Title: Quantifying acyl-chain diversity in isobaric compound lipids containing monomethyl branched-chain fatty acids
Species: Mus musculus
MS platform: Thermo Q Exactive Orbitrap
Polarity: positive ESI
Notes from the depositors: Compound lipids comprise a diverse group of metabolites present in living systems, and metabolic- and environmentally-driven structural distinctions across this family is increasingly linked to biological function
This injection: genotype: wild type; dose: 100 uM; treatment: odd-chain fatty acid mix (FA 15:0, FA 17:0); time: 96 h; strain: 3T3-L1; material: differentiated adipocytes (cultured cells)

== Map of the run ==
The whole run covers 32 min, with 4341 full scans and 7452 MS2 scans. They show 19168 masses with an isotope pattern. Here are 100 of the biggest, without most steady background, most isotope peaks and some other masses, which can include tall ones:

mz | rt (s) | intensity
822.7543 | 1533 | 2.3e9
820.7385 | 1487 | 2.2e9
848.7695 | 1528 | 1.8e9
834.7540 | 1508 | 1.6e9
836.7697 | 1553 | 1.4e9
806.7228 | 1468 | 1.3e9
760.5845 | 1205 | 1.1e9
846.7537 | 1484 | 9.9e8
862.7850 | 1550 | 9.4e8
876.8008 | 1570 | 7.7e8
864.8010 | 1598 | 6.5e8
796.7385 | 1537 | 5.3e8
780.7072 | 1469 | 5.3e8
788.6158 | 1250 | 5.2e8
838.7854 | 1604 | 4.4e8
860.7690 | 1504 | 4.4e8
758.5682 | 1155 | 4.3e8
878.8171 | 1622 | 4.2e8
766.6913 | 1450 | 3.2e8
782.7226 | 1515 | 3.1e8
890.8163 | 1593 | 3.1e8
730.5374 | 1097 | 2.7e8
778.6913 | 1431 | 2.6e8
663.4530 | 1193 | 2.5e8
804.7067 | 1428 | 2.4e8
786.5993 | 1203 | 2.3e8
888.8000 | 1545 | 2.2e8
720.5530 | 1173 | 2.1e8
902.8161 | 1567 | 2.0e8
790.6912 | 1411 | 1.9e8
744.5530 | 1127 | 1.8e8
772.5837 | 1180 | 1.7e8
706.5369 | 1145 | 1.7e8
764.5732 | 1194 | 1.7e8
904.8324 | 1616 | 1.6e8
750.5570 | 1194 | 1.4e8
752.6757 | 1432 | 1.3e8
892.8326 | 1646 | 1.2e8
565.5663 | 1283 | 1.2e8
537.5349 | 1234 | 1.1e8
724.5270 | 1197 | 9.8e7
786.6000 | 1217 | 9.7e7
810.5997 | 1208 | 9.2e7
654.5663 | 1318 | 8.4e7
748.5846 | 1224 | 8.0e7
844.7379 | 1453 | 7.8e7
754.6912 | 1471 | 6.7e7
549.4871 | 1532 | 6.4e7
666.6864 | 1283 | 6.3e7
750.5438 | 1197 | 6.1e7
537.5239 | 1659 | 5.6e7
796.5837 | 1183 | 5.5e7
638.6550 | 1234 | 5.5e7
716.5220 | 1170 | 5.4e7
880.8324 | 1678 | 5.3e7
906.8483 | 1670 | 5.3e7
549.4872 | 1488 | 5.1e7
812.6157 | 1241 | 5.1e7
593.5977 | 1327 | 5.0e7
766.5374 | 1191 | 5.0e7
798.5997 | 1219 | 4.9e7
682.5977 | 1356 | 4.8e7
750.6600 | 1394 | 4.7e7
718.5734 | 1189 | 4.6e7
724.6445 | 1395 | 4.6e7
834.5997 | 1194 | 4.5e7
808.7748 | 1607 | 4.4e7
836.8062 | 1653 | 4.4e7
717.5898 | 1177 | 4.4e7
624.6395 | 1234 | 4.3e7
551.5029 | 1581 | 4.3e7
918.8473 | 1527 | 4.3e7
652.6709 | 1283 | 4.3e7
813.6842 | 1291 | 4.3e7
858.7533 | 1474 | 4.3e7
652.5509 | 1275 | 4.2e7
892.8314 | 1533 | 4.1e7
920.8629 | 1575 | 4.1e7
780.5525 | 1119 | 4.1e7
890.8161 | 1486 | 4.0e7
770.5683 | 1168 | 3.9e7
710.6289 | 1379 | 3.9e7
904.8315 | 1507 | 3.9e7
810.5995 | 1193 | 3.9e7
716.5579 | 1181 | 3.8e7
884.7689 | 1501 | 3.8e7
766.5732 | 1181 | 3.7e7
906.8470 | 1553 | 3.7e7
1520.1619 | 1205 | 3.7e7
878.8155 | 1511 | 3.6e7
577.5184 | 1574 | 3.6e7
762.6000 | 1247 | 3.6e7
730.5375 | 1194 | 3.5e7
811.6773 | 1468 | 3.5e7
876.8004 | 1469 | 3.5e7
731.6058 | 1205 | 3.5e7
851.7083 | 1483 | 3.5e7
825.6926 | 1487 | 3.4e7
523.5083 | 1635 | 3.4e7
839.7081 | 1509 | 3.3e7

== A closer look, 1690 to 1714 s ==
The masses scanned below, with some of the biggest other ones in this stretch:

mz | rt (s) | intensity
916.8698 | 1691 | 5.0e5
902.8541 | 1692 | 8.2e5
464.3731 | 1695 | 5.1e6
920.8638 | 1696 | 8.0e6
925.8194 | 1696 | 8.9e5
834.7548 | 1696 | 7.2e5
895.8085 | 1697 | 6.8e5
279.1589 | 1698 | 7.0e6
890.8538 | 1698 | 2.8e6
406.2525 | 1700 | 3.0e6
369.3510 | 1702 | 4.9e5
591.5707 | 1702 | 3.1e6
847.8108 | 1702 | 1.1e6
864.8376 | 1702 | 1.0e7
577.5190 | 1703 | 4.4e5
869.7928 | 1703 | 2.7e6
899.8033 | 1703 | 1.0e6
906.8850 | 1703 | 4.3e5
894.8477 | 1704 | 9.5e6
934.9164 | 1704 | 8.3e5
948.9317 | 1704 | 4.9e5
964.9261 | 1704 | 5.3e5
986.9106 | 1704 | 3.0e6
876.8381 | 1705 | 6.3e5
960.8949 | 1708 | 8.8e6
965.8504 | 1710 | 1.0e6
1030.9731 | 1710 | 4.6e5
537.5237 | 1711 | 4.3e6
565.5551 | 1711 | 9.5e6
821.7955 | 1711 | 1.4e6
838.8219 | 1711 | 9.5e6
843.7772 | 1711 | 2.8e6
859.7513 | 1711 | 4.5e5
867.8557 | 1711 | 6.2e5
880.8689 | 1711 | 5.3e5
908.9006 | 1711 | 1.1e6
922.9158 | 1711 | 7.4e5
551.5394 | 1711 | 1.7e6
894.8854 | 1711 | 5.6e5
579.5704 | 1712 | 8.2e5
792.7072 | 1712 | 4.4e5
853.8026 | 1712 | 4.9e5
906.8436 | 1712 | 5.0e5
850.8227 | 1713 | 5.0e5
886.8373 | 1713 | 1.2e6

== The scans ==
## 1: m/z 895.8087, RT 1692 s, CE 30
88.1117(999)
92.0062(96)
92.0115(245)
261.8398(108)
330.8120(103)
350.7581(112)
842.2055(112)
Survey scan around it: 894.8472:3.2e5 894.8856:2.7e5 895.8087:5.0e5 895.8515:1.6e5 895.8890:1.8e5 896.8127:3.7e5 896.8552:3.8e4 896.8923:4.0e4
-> Tentative composition C57H108NaO5+. Another ion of the same compound would help confirm this. Much of the strong signal is not assigned to this ion.

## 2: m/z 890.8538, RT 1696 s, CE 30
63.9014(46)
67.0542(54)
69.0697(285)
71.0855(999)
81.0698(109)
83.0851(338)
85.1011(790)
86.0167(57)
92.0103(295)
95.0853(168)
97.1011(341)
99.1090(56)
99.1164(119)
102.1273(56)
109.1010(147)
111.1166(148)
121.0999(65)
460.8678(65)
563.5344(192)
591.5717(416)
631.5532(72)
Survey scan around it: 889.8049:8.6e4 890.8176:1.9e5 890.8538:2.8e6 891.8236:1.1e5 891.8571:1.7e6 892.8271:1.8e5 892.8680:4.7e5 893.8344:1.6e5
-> Tentative composition C57H112NO5+.
Peak formulas, by exact mass: 591.5717 C39H75O3+; 111.1166 C8H15+; 109.1010 C8H13+; 99.1164 C7H15+; 97.1011 C7H13+; 95.0853 C7H11+; 85.1011 C6H13+; 83.0851 C6H11+; 81.0698 C6H9+; 71.0855 C5H11+; 69.0697 C5H9+; 67.0542 C5H7+

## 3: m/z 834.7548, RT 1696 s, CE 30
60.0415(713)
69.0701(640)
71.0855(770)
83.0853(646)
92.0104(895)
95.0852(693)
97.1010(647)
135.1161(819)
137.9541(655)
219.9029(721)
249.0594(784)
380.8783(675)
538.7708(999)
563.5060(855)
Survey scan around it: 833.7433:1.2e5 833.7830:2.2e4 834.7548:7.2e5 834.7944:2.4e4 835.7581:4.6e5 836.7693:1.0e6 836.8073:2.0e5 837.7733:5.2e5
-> Tentative composition C52H100NO6+.

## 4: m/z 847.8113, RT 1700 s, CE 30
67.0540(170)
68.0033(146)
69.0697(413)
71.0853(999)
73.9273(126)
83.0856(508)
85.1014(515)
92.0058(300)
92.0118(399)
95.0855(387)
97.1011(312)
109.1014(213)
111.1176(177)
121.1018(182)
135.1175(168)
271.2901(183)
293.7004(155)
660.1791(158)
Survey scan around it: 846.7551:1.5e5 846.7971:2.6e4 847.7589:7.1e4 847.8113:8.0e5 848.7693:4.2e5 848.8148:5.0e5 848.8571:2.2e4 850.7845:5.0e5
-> Tentative composition C55H107O5+. (p = 0.63).
Peak formulas, by exact mass: 121.1018 C9H13+; 109.1014 C8H13+; 97.1011 C7H13+; 95.0855 C7H11+; 85.1014 C6H13+; 83.0856 C6H11+; 71.0853 C5H11+; 69.0697 C5H9+; 67.0540 C5H7+

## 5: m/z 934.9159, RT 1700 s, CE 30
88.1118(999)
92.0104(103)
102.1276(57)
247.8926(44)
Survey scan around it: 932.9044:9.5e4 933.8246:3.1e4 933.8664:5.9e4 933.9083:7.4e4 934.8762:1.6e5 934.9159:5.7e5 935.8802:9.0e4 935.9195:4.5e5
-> Small ions: 102.1276 C6H16N+, 88.1118 C5H14N+.

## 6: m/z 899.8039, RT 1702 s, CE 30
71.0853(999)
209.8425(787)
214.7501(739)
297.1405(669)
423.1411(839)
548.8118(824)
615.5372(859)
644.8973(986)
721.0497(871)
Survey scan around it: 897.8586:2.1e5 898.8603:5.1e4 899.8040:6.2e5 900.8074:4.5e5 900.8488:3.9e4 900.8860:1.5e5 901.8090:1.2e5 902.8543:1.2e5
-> The ion is C56H108NaO6+. Another ion of the same compound would help confirm this.

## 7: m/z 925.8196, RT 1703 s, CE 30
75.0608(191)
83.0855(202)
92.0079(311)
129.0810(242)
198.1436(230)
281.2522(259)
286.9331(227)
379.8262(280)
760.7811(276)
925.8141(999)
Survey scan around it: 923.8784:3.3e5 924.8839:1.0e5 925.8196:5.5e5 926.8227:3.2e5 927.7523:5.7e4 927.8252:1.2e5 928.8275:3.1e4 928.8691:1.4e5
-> The ion is C58H110NaO6+. Another ion of the same compound would help confirm this.

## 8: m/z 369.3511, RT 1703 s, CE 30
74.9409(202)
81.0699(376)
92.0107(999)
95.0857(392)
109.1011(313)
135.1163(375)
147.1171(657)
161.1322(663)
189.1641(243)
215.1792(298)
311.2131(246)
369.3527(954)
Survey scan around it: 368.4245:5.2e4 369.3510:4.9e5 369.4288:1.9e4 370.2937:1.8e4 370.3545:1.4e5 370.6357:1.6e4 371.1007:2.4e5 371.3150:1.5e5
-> Tentative composition C27H45+. (p = 0.74).
Peak formulas, by exact mass: 369.3527 C27H45+ precursor; 215.1792 C16H23+ loss of C11H22; 189.1641 C14H21+ loss of C13H24; 161.1322 C12H17+; 147.1171 C11H15+; 135.1163 C10H15+; 109.1011 C8H13+; 95.0857 C7H11+; 81.0699 C6H9+

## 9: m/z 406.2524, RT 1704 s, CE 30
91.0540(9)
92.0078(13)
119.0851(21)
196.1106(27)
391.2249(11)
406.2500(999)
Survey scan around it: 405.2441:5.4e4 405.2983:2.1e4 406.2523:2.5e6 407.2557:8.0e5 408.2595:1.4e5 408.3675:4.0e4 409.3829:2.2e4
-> [M+H]+ of C30H31N, probably diAMS, CC(C)(c1ccccc1)c1ccc(Nc2ccc(C(C)(C)c3ccccc3)cc2)cc1. This scan alone may not settle the call. (p = 0.79).
Peak formulas, by exact mass: 406.2500 C30H32N+ precursor; 196.1106 C14H14N+; 119.0851 C9H11+ (piece *C(C)(C)c1ccccc1); 91.0540 C7H7+
Structure candidates for C30H31N [M+H]+, most likely first: diAMS, CC(C)(c1ccccc1)c1ccc(Nc2ccc(C(C)(C)c3ccccc3)cc2)cc1 0.79; not listed 0.21

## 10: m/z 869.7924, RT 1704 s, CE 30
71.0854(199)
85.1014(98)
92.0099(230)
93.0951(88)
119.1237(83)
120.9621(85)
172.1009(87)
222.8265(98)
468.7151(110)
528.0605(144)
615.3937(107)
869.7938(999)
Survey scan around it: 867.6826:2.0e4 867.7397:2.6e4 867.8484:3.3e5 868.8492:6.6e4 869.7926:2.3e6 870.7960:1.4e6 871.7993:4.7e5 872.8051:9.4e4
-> Appears at about the same time as scan 4, and the two masses fit one molecule, C55H106O5, as [M+H]+ there and [M+Na]+ here. So this ion is probably C55H106NaO5+.

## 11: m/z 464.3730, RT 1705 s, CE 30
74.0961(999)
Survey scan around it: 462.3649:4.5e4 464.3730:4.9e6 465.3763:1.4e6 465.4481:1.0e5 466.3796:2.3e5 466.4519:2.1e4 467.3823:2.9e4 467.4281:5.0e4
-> Tentative composition C28H50NO4+. (p = 0.78).
Peak formulas, by exact mass: 74.0961 C4H12N+

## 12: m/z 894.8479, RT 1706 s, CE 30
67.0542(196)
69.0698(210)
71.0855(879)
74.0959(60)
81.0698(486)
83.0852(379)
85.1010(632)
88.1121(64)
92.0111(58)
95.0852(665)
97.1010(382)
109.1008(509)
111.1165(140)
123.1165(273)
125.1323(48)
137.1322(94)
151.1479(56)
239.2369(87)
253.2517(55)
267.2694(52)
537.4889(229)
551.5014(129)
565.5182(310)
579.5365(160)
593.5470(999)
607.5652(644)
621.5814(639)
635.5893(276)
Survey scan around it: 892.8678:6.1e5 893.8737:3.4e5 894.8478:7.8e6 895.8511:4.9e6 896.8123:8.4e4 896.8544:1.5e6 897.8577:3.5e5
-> [M+NH4]+ of TG 53:0, C56H108O6 (rule-based lipid annotation).
Peak formulas, by exact mass: 621.5814 C40H77O4+; 607.5652 C39H75O4+; 593.5470 C38H73O4+; 565.5182 C36H69O4+; 551.5014 C35H67O4+; 253.2517 C17H33O+; 239.2369 C16H31O+; 151.1479 C11H19+; 137.1322 C10H17+; 125.1323 C9H17+; 123.1165 C9H15+; 111.1165 C8H15+; 109.1008 C8H13+; 97.1010 C7H13+; 95.0852 C7H11+; 88.1121 C5H14N+; 85.1010 C6H13+; 83.0852 C6H11+; 81.0698 C6H9+; 74.0959 C4H12N+; 71.0855 C5H11+; 69.0698 C5H9+; 67.0542 C5H7+

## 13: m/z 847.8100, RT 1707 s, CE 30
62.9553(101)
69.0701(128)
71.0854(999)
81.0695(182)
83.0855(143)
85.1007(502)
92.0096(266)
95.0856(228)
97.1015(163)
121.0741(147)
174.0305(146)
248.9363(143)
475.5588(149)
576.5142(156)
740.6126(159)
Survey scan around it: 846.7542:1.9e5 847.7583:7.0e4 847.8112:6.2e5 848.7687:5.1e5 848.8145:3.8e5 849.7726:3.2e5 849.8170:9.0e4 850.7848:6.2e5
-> Small ions: 97.1015 C7H13+, 95.0856 C7H11+, 85.1007 C6H13+, 83.0855 C6H11+, 81.0695 C6H9+, 71.0854 C5H11+, 69.0701 C5H9+.

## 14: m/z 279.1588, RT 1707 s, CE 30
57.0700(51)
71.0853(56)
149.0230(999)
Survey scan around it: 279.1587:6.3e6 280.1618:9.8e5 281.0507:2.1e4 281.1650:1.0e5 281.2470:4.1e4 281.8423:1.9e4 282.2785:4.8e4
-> Tentatively MEHP, CCCCC(CC)COC(=O)c1ccccc1C(=O)O (C16H22O4, [M+H]+). (p = 0.66). Class: Benzene and substituted derivatives.
Peak formulas, by exact mass: 149.0230 C8H5O3+ loss of C8H18O; 71.0853 C5H11+; 57.0700 C4H9+
Structure candidates for C16H22O4 [M+H]+, most likely first: MEHP, CCCCC(CC)COC(=O)c1ccccc1C(=O)O 0.66; Octyl hydrogen phthalate, CCCCCCCCOC(=O)c1ccccc1C(=O)O 0.04; not listed 0.30

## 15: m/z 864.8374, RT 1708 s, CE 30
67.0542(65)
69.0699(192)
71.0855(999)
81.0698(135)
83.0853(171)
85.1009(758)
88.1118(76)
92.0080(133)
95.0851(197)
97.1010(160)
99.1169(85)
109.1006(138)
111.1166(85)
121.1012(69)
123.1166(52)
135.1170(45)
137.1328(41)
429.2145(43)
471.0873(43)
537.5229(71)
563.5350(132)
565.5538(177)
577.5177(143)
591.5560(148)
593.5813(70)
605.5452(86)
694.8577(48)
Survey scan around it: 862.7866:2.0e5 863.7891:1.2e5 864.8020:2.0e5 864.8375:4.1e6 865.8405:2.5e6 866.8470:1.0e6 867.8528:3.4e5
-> Comes out with scan 4, and together they fit one molecule, C55H106O5, as [M+H]+ there and [M+NH4]+ here. That would make the ion C55H110NO5+.
Peak formulas, by exact mass: 565.5538 C37H73O3+; 537.5229 C35H69O3+; 137.1328 C10H17+; 135.1170 C10H15+; 123.1166 C9H15+; 121.1012 C9H13+; 111.1166 C8H15+; 109.1006 C8H13+; 99.1169 C7H15+; 97.1010 C7H13+; 95.0851 C7H11+; 85.1009 C6H13+; 83.0853 C6H11+; 81.0698 C6H9+; 71.0855 C5H11+; 69.0699 C5H9+; 67.0542 C5H7+

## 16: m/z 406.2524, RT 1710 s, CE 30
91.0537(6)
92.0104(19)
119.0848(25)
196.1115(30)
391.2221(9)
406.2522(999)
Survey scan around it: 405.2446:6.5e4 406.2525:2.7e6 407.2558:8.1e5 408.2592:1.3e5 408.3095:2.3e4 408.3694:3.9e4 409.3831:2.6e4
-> Tentatively diAMS, CC(C)(c1ccccc1)c1ccc(Nc2ccc(C(C)(C)c3ccccc3)cc2)cc1 (C30H31N, [M+H]+). (p = 0.68). Class: Benzene and substituted derivatives.
Peak formulas, by exact mass: 406.2522 C30H32N+ precursor; 196.1115 C14H14N+; 119.0848 C9H11+; 91.0537 C7H7+
Structure candidates for C30H31N [M+H]+, most likely first: diAMS, CC(C)(c1ccccc1)c1ccc(Nc2ccc(C(C)(C)c3ccccc3)cc2)cc1 0.68; not listed 0.32

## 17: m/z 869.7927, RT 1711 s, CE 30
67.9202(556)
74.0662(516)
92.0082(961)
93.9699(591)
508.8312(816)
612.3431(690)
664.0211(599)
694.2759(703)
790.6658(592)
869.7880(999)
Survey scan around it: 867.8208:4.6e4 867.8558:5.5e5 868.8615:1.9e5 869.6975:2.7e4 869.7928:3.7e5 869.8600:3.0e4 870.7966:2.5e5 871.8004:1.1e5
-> Appears at about the same time as scan 4, and together they fit one molecule, C55H106O5, as [M+H]+ there and [M+Na]+ here. That would make the ion C55H106NaO5+.

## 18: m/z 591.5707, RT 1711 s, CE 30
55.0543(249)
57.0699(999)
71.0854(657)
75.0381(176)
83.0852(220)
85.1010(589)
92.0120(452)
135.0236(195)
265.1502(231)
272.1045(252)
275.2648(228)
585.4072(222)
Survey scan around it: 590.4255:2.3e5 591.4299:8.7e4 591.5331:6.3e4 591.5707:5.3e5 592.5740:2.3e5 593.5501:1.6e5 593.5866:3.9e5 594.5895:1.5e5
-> Ranked ion formulas (unconfirmed): C39H75O3+ 0.74. If C39H75O3+: fragment formulas: 85.1010 C6H13+, 83.0852 C6H11+, 71.0854 C5H11+, 57.0699 C4H9+, 55.0543 C4H7+.

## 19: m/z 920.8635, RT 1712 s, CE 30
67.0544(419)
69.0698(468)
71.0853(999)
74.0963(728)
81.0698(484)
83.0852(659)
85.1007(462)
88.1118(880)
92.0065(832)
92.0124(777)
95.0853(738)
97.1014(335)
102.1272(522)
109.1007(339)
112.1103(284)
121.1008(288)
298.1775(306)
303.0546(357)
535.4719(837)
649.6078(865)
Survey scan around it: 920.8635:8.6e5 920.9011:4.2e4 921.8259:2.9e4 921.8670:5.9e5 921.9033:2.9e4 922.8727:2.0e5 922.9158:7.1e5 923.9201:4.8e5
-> Tentative composition C58H114NO6+. (p = 0.86). Class: Glycerolipids.
Peak formulas, by exact mass: 535.4719 C34H63O4+; 298.1775 C16H26O5+•; 121.1008 C9H13+; 109.1007 C8H13+; 97.1014 C7H13+; 95.0853 C7H11+; 85.1007 C6H13+; 83.0852 C6H11+; 81.0698 C6H9+; 71.0853 C5H11+; 69.0698 C5H9+; 67.0544 C5H7+

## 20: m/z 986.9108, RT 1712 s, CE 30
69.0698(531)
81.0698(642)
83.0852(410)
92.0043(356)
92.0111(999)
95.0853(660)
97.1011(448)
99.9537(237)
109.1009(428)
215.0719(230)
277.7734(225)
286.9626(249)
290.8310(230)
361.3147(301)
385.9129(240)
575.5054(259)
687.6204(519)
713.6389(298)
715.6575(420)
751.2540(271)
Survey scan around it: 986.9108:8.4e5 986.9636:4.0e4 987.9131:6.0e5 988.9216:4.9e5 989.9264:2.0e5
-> Tentative composition C63H120NO6+.
Peak formulas, by exact mass: 715.6575 C47H87O4+; 109.1009 C8H13+; 97.1011 C7H13+; 95.0853 C7H11+; 83.0852 C6H11+; 81.0698 C6H9+; 69.0698 C5H9+

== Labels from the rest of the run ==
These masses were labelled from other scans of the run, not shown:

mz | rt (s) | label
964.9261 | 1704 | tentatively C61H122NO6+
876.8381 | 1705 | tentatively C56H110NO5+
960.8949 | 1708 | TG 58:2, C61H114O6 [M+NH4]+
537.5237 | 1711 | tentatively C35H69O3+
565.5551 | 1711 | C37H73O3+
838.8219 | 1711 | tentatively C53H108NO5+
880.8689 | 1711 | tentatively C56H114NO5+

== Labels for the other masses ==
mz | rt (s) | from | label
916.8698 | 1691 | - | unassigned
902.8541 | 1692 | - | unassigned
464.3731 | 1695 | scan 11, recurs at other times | tentatively C28H50NO4+ (perhaps background, or a peak's tail)
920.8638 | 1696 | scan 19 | tentatively C58H114NO6+
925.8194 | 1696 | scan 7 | probably C58H110NaO6+
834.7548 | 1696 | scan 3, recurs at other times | tentatively C52H100NO6+ (perhaps background, or a peak's tail)
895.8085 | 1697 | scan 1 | tentatively C57H108NaO5+ (the spectrum may be mixed)
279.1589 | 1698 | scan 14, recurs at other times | tentatively MEHP, C16H22O4 [M+H]+, usually a lab contaminant (perhaps background, or a peak's tail)
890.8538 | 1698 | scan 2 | tentatively C57H112NO5+
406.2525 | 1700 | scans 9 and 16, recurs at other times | likely diAMS, C30H31N [M+H]+, usually a lab contaminant (perhaps background, or a peak's tail)
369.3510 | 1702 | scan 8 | tentatively C27H45+
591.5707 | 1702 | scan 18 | unassigned
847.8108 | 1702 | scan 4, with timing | probably [M+H]+ of the molecule that gives 864.8376 (tentatively C55H106O5)
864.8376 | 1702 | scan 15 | tentatively C55H110NO5+, which with 847.8108 and 869.7928 fits [M+NH4]+ of C55H106O5
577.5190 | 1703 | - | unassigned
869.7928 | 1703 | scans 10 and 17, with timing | probably [M+Na]+ of the molecule that gives 864.8376 (tentatively C55H106O5)
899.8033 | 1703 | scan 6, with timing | probably [M+Na]+ of the molecule that gives 894.8477 (TG 53:0)
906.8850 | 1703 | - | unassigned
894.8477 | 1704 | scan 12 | TG 53:0, C56H108O6 [M+NH4]+
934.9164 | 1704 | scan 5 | unassigned
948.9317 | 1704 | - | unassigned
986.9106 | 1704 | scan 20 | tentatively C63H120NO6+
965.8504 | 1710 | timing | probably [M+Na]+ of the molecule that gives 960.8949 (TG 58:2)
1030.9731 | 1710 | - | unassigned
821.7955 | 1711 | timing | probably [M+H]+ of the molecule that gives 838.8219 (tentatively C53H104O5)
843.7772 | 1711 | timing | probably [M+Na]+ of the molecule that gives 838.8219 (tentatively C53H104O5)
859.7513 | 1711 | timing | probably [M+K]+ of the molecule that gives 838.8219 (tentatively C53H104O5)
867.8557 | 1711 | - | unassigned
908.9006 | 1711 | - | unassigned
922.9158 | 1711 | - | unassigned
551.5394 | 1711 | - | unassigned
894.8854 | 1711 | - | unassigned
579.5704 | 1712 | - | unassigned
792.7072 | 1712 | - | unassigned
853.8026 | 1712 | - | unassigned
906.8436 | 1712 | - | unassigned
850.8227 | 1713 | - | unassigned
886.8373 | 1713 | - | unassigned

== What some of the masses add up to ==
- At 1702 s, 3 masses probably come from one molecule, C55H106O5: 864.8376 [M+NH4]+, 847.8108 [M+H]+ and 869.7928 [M+Na]+.
- At 1704 s, 2 masses probably come from one molecule, TG 53:0 (C56H108O6): 894.8477 [M+NH4]+ and 899.8033 [M+Na]+.
- At 1708 s, 2 masses probably come from one molecule, TG 58:2 (C61H114O6): 960.8949 [M+NH4]+ and 965.8504 [M+Na]+.
- At 1711 s, 4 masses probably come from one molecule, C53H104O5: 838.8219 [M+NH4]+, 821.7955 [M+H]+, 843.7772 [M+Na]+ and 859.7513 [M+K]+.